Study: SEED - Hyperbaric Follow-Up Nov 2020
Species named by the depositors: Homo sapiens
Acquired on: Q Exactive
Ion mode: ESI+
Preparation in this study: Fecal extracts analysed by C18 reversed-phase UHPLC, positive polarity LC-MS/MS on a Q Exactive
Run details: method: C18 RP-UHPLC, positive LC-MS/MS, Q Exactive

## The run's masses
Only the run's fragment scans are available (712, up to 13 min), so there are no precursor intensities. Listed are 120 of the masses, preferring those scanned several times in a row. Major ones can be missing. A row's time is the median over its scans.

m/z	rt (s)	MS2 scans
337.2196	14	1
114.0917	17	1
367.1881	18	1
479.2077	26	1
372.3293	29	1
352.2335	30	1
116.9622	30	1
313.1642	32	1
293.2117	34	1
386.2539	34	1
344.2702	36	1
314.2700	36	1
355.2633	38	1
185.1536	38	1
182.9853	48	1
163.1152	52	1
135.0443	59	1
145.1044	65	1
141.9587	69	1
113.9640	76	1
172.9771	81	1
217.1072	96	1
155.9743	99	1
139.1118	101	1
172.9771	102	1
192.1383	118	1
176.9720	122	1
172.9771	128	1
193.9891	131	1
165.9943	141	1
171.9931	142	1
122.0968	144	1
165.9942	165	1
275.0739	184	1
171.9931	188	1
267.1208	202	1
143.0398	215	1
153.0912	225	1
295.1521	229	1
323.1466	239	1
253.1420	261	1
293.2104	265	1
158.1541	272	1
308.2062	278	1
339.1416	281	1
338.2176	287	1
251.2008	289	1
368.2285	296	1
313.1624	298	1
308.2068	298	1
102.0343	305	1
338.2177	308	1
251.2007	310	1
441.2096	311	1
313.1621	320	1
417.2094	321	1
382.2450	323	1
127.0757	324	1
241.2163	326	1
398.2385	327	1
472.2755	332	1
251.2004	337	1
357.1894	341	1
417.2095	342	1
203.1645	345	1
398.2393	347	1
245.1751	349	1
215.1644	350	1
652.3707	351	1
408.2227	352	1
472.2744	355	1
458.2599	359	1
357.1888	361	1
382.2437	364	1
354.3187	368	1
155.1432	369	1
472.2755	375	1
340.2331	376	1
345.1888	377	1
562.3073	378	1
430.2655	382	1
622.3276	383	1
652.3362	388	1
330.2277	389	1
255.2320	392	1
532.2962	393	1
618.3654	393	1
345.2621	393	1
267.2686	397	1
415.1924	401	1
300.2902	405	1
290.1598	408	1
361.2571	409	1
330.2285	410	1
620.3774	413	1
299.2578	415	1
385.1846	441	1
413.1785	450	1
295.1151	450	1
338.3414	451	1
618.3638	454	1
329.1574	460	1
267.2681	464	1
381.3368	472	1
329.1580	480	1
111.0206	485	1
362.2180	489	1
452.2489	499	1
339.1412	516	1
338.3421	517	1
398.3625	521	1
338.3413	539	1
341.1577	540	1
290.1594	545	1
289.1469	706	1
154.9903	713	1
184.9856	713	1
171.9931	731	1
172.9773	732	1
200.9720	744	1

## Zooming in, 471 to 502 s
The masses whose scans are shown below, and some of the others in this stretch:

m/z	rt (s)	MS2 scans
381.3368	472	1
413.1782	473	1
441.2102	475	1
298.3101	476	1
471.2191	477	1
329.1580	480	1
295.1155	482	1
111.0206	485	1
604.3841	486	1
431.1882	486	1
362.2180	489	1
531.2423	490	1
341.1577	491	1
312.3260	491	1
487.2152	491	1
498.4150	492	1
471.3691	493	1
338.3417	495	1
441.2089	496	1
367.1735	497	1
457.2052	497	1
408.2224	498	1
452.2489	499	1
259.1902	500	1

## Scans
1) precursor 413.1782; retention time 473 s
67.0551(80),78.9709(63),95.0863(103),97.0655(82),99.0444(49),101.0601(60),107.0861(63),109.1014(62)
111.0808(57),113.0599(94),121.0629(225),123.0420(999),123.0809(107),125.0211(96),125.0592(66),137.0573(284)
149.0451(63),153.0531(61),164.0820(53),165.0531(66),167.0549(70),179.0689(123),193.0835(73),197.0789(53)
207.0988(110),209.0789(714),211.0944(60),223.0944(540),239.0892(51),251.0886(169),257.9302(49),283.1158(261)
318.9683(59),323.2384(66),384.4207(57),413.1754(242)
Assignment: C18H30NaO9+; most likely C18H30O9 as [M+Na]+. No structure assigned.
Peaks: 67.0551: C5H7+; 95.0863: C7H11+; 97.0655: C6H9O+; 99.0444: C5H7O2+; 101.0601: C5H9O2+; 107.0861: C8H11+; 109.1014: C8H13+; 111.0808: C7H11O+; 113.0599: C6H9O2+; 121.0629: C6H10NaO+; 123.0420: C5H8NaO2+; 123.0809: C8H11O+; 125.0211: C4H6NaO3+; 125.0592: C7H9O2+; 137.0573: C6H10NaO2+; 149.0451: C5H9O5+; 153.0531: C6H10NaO3+; 165.0531: C7H10NaO3+; 167.0549: C5H11O6+; 179.0689: C8H12NaO3+; 193.0835: C9H14NaO3+; 197.0789: C8H14NaO4+; 209.0789: C9H14NaO4+; 211.0944: C9H16NaO4+; 223.0944: C10H16NaO4+; 239.0892: C10H16NaO5+; 283.1158: C12H20NaO6+; 413.1754: C18H30NaO9+ (precursor)

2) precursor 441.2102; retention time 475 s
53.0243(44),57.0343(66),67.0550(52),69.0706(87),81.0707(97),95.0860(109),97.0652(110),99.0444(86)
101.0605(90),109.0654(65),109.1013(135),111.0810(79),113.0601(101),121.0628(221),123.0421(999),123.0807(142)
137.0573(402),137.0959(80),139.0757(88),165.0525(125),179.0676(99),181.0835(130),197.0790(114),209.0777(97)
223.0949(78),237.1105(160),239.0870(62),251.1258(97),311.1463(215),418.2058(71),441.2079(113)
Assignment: C20H34NaO9+; most likely C20H34O9 as [M+Na]+. No structure assigned.
Peaks: 57.0343: C3H5O+; 67.0550: C5H7+; 69.0706: C5H9+; 81.0707: C6H9+; 95.0860: C7H11+; 97.0652: C6H9O+; 99.0444: C5H7O2+; 101.0605: C5H9O2+; 109.0654: C7H9O+; 109.1013: C8H13+; 111.0810: C7H11O+; 113.0601: C6H9O2+; 121.0628: C6H10NaO+; 123.0421: C5H8NaO2+; 123.0807: C8H11O+; 137.0573: C6H10NaO2+; 137.0959: C9H13O+; 139.0757: C8H11O2+; 165.0525: C7H10NaO3+; 181.0835: C8H14NaO3+; 197.0790: C8H14NaO4+; 223.0949: C10H16NaO4+; 237.1105: C11H18NaO4+; 251.1258: C12H20NaO4+; 441.2079: C20H34NaO9+ (precursor)

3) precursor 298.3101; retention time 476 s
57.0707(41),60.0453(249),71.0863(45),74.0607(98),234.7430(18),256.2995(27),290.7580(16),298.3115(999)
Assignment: Tentatively N-heptadecylacetamide, CCCCCCCCCCCCCCCCCNC(C)=O or a related isomer (C19H39NO, [M+H]+). Likely class: Carboxylic acids and derivatives.
Candidates for C19H39NO [M+H]+, with the chance of each: N-heptadecylacetamide, CCCCCCCCCCCCCCCCCNC(C)=O (24%); something else (76%)
Peaks: 57.0707: C4H9+; 60.0453: C2H6NO+; 71.0863: C5H11+; 74.0607: C3H8NO+; 298.3115: C19H40NO+ (precursor)

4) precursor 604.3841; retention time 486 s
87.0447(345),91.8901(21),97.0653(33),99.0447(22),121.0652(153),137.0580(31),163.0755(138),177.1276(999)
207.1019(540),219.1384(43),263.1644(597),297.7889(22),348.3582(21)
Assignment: [M+NH4]+ of C34H50O8, probably Cc1cc(CCC(=O)OCCOCCOCCOC(=O)CCc2cc(C)c(O)c(C(C)(C)C)c2)cc(C(C)(C)C)c1O. Likely class: Benzene and substituted derivatives.
Candidates for C34H50O8 [M+NH4]+, with the chance of each: Cc1cc(CCC(=O)OCCOCCOCCOC(=O)CCc2cc(C)c(O)c(C(C)(C)C)c2)cc(C(C)(C)C)c1O (84%); something else (16%)
Peaks: 87.0447: C4H7O2+; 121.0652: C8H9O+; 163.0755: C10H11O2+; 177.1276: C12H17O+ (*Cc1cc(C)c(O)c(C(C)(C)C)c1); 207.1019: C12H15O3+; 219.1384: C14H19O2+ (*C(=O)CCc1cc(C)c(O)c(C(C)(C)C)c1); 263.1644: C16H23O3+ (*CCOC(=O)CCc1cc(C)c(O)c(C(C)(C)C)c1)

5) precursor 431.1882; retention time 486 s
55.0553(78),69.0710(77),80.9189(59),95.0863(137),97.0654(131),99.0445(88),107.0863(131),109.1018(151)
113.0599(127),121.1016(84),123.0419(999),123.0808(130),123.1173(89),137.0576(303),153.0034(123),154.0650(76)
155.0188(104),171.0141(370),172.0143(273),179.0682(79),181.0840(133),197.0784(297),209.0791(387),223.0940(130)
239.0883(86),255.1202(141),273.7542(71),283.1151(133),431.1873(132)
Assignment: Candidate ion formulas, none certain: C18H32NaO10+ 0.36. Small ions: 123.1173 C9H15+, 123.0808 C8H11O+, 121.1016 C9H13+, 113.0599 C6H9O2+, 109.1018 C8H13+, 107.0863 C8H11+, 99.0445 C5H7O2+, 97.0654 C6H9O+, 95.0863 C7H11+.

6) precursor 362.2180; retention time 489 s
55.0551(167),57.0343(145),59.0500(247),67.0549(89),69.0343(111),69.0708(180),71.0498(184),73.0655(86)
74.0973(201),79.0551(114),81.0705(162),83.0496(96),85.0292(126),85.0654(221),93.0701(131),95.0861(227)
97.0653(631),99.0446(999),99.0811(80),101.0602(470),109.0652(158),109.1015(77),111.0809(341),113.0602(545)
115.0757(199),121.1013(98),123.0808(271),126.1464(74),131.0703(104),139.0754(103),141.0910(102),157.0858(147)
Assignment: Composition C17H32NO7+; not identified further.
Peaks: 55.0551: C4H7+; 57.0343: C3H5O+; 59.0500: C3H7O+; 67.0549: C5H7+; 69.0343: C4H5O+; 69.0708: C5H9+; 71.0498: C4H7O+; 73.0655: C4H9O+; 79.0551: C6H7+; 81.0705: C6H9+; 83.0496: C5H7O+; 85.0292: C4H5O2+; 85.0654: C5H9O+; 93.0701: C7H9+; 95.0861: C7H11+; 97.0653: C6H9O+; 99.0446: C5H7O2+; 99.0811: C6H11O+; 101.0602: C5H9O2+; 109.0652: C7H9O+; 109.1015: C8H13+; 111.0809: C7H11O+; 113.0602: C6H9O2+; 115.0757: C6H11O2+; 121.1013: C9H13+; 123.0808: C8H11O+; 131.0703: C6H11O3+; 139.0754: C8H11O2+; 141.0910: C8H13O2+; 157.0858: C8H13O3+

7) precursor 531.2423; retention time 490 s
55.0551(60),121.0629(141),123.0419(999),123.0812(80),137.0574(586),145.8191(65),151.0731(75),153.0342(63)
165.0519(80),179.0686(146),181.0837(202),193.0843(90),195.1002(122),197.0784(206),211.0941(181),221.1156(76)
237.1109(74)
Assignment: Small ions: 123.0812 C8H11O+, 55.0551 C4H7+.

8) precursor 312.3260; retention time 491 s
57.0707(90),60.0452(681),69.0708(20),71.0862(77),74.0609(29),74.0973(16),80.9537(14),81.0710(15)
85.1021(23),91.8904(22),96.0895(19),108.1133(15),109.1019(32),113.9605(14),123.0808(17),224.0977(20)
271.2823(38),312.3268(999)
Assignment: Tentatively N-octadecylacetamide, CCCCCCCCCCCCCCCCCCNC(C)=O or a related isomer (C20H41NO, [M+H]+).
Peaks: 57.0707: C4H9+; 60.0452: C2H6NO+; 71.0862: C5H11+; 74.0609: C3H8NO+; 109.1019: C8H13+; 312.3268: C20H42NO+ (precursor)

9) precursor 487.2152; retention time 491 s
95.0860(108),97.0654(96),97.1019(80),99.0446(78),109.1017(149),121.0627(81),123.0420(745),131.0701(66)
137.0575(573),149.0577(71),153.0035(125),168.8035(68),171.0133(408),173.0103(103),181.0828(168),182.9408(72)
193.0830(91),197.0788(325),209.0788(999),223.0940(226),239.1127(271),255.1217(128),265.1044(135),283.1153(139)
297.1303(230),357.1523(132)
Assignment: Small ions: 109.1017 C8H13+, 99.0446 C5H7O2+, 97.1019 C7H13+, 97.0654 C6H9O+, 95.0860 C7H11+.

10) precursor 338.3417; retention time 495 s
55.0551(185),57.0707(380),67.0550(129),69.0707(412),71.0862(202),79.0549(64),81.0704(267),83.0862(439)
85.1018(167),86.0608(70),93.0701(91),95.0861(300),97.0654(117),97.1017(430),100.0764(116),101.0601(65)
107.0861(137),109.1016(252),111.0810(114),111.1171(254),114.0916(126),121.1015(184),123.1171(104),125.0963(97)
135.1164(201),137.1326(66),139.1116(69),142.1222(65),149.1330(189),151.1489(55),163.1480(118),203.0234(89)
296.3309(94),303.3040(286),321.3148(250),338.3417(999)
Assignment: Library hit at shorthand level: FA 22:1 amide | C22H43NO | [M+H]+. Belongs to fatty acid amide.
Peaks: 55.0551: C4H7+; 57.0707: C4H9+; 67.0550: C5H7+; 69.0707: C5H9+; 71.0862: C5H11+; 79.0549: C6H7+; 81.0704: C6H9+; 83.0862: C6H11+; 85.1018: C6H13+; 86.0608: C4H8NO+; 93.0701: C7H9+; 95.0861: C7H11+; 97.0654: C6H9O+; 97.1017: C7H13+; 100.0764: C5H10NO+; 107.0861: C8H11+; 109.1016: C8H13+; 111.0810: C7H11O+; 111.1171: C8H15+; 114.0916: C6H12NO+; 121.1015: C9H13+; 123.1171: C9H15+; 125.0963: C8H13O+; 135.1164: C10H15+; 137.1326: C10H17+; 139.1116: C9H15O+; 142.1222: C8H16NO+; 149.1330: C11H17+; 163.1480: C12H19+; 338.3417: C22H44NO+ (precursor)

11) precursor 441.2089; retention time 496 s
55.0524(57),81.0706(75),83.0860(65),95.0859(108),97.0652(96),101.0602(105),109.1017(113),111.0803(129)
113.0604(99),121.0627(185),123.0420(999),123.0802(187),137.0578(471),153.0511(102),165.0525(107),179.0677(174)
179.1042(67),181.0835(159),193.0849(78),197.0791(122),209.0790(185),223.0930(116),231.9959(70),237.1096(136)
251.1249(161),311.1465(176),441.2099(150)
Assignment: Tentative composition C20H34NaO9+.
Peaks: 81.0706: C6H9+; 83.0860: C6H11+; 95.0859: C7H11+; 97.0652: C6H9O+; 101.0602: C5H9O2+; 109.1017: C8H13+; 111.0803: C7H11O+; 113.0604: C6H9O2+; 121.0627: C6H10NaO+; 123.0420: C5H8NaO2+; 123.0802: C8H11O+; 137.0578: C6H10NaO2+; 165.0525: C7H10NaO3+; 179.0677: C8H12NaO3+; 179.1042: C9H16NaO2+; 181.0835: C8H14NaO3+; 193.0849: C9H14NaO3+; 197.0791: C8H14NaO4+; 209.0790: C9H14NaO4+; 311.1465: C14H24NaO6+; 441.2099: C20H34NaO9+ (precursor)

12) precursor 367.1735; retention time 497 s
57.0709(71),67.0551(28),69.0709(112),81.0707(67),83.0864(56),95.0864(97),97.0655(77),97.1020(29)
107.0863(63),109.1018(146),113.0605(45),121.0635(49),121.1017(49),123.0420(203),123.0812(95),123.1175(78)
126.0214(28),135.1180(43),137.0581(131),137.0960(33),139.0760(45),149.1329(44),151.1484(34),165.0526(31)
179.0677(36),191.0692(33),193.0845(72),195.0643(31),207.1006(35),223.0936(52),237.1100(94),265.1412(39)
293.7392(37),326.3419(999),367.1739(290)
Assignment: Tentative composition C17H28NaO7+. Some main peaks are unassigned, so the spectrum may be mixed.

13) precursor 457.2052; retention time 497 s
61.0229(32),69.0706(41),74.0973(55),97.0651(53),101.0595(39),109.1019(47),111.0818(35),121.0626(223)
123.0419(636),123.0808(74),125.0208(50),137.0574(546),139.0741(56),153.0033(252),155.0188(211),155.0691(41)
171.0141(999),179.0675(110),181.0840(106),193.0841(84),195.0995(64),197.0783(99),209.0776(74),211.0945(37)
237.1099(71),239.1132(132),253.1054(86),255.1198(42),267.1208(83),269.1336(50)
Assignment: C20H34NaO10+; most likely C20H34O10 as [M+Na]+. No structure assigned. This scan alone may not settle the call.
Peaks: 69.0706: C5H9+; 97.0651: C6H9O+; 109.1019: C8H13+; 121.0626: C6H10NaO+; 123.0419: C5H8NaO2+; 123.0808: C8H11O+; 125.0208: C4H6NaO3+; 137.0574: C6H10NaO2+; 139.0741: C6H12NaO2+; 155.0691: C6H12NaO3+; 181.0840: C8H14NaO3+; 193.0841: C9H14NaO3+; 195.0995: C9H16NaO3+; 197.0783: C8H14NaO4+; 237.1099: C11H18NaO4+; 239.1132: C9H19O7+; 253.1054: C11H18NaO5+; 267.1208: C12H20NaO5+

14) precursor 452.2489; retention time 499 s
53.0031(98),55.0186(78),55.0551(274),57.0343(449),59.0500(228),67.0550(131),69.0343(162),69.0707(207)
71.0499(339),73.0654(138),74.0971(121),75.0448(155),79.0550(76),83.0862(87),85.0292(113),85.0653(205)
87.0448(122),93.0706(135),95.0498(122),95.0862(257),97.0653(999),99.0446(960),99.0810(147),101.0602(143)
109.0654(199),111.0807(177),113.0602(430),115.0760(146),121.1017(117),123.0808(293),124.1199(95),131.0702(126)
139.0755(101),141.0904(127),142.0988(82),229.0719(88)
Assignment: Elutes with scan 13, and the two masses fit one molecule, C20H34O10, as [M+Na]+ there and [M+NH4]+ here. That would make the ion C20H38NO10+.
Peaks: 53.0031: C3HO+; 55.0186: C3H3O+; 55.0551: C4H7+; 57.0343: C3H5O+; 59.0500: C3H7O+; 67.0550: C5H7+; 69.0343: C4H5O+; 69.0707: C5H9+; 71.0499: C4H7O+; 73.0654: C4H9O+; 75.0448: C3H7O2+; 79.0550: C6H7+; 83.0862: C6H11+; 85.0292: C4H5O2+; 85.0653: C5H9O+; 87.0448: C4H7O2+; 93.0706: C7H9+; 95.0498: C6H7O+; 95.0862: C7H11+; 97.0653: C6H9O+; 99.0446: C5H7O2+; 99.0810: C6H11O+; 101.0602: C5H9O2+; 109.0654: C7H9O+; 111.0807: C7H11O+; 113.0602: C6H9O2+; 115.0760: C6H11O2+; 121.1017: C9H13+; 123.0808: C8H11O+; 131.0702: C6H11O3+; 139.0755: C8H11O2+; 229.0719: C10H13O6+

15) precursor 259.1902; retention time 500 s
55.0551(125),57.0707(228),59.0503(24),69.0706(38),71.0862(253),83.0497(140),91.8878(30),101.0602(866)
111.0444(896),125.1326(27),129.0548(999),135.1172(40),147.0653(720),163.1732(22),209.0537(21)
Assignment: [M+H]+ of C14H26O4; probably Mono(2-ethylhexyl) adipate, CCCCC(CC)COC(=O)CCCCC(=O)O or a near isomer. Likely class: Fatty Acyls.
Candidates for C14H26O4 [M+H]+, with the chance of each: Mono(2-ethylhexyl) adipate, CCCCC(CC)COC(=O)CCCCC(=O)O (34%); Diisobutyl adipate, CC(C)COC(=O)CCCCC(=O)OCC(C)C (4%); something else (62%)
Peaks: 55.0551: C4H7+; 57.0707: C4H9+; 71.0862: C5H11+; 83.0497: C5H7O+; 101.0602: C5H9O2+; 111.0444: C6H7O2+; 129.0548: C6H9O3+; 135.1172: C10H15+; 147.0653: C6H11O4+

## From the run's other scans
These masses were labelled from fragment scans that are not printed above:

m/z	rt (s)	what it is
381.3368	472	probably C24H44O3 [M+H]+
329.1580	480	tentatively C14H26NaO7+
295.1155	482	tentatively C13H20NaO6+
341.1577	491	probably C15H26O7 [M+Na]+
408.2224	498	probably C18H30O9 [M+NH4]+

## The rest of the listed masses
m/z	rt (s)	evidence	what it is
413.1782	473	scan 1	probably C18H30O9 [M+Na]+
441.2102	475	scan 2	probably C20H34O9 [M+Na]+
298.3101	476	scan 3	tentatively N-heptadecylacetamide or an isomer, C19H39NO [M+H]+
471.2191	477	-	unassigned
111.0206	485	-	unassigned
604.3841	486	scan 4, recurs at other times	likely Cc1cc(CCC(=O)OCCOCCOCCOC(=O)CCc2cc(C)c(O)c(C(C)(C)C)c2)cc(C(C)(C)C)c1O, C34H50O8 [M+NH4]+, usually a lab contaminant (perhaps background, or a peak's tail)
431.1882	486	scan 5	unassigned
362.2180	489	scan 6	C17H32NO7+
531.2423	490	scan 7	unassigned
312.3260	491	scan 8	tentatively N-octadecylacetamide or an isomer, C20H41NO [M+H]+
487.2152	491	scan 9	unassigned
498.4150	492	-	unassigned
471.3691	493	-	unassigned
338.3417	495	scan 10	putatively FA 22:1 amide, C22H43NO [M+H]+, usually a lab contaminant
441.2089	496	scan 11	tentatively C20H34NaO9+
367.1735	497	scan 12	tentatively C17H28NaO7+ (the spectrum may be mixed)
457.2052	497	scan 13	probably C20H34O10 [M+Na]+
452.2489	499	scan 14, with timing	probably [M+NH4]+ of the molecule that gives 457.2052 (C20H34O10)
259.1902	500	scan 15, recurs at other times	likely Mono(2-ethylhexyl) adipate or an isomer, C14H26O4 [M+H]+, usually a lab contaminant (perhaps background, or a peak's tail)

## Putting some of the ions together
- At 497 s, 2 masses probably come from one molecule, C20H34O10: 457.2052 [M+Na]+ and 452.2489 [M+NH4]+.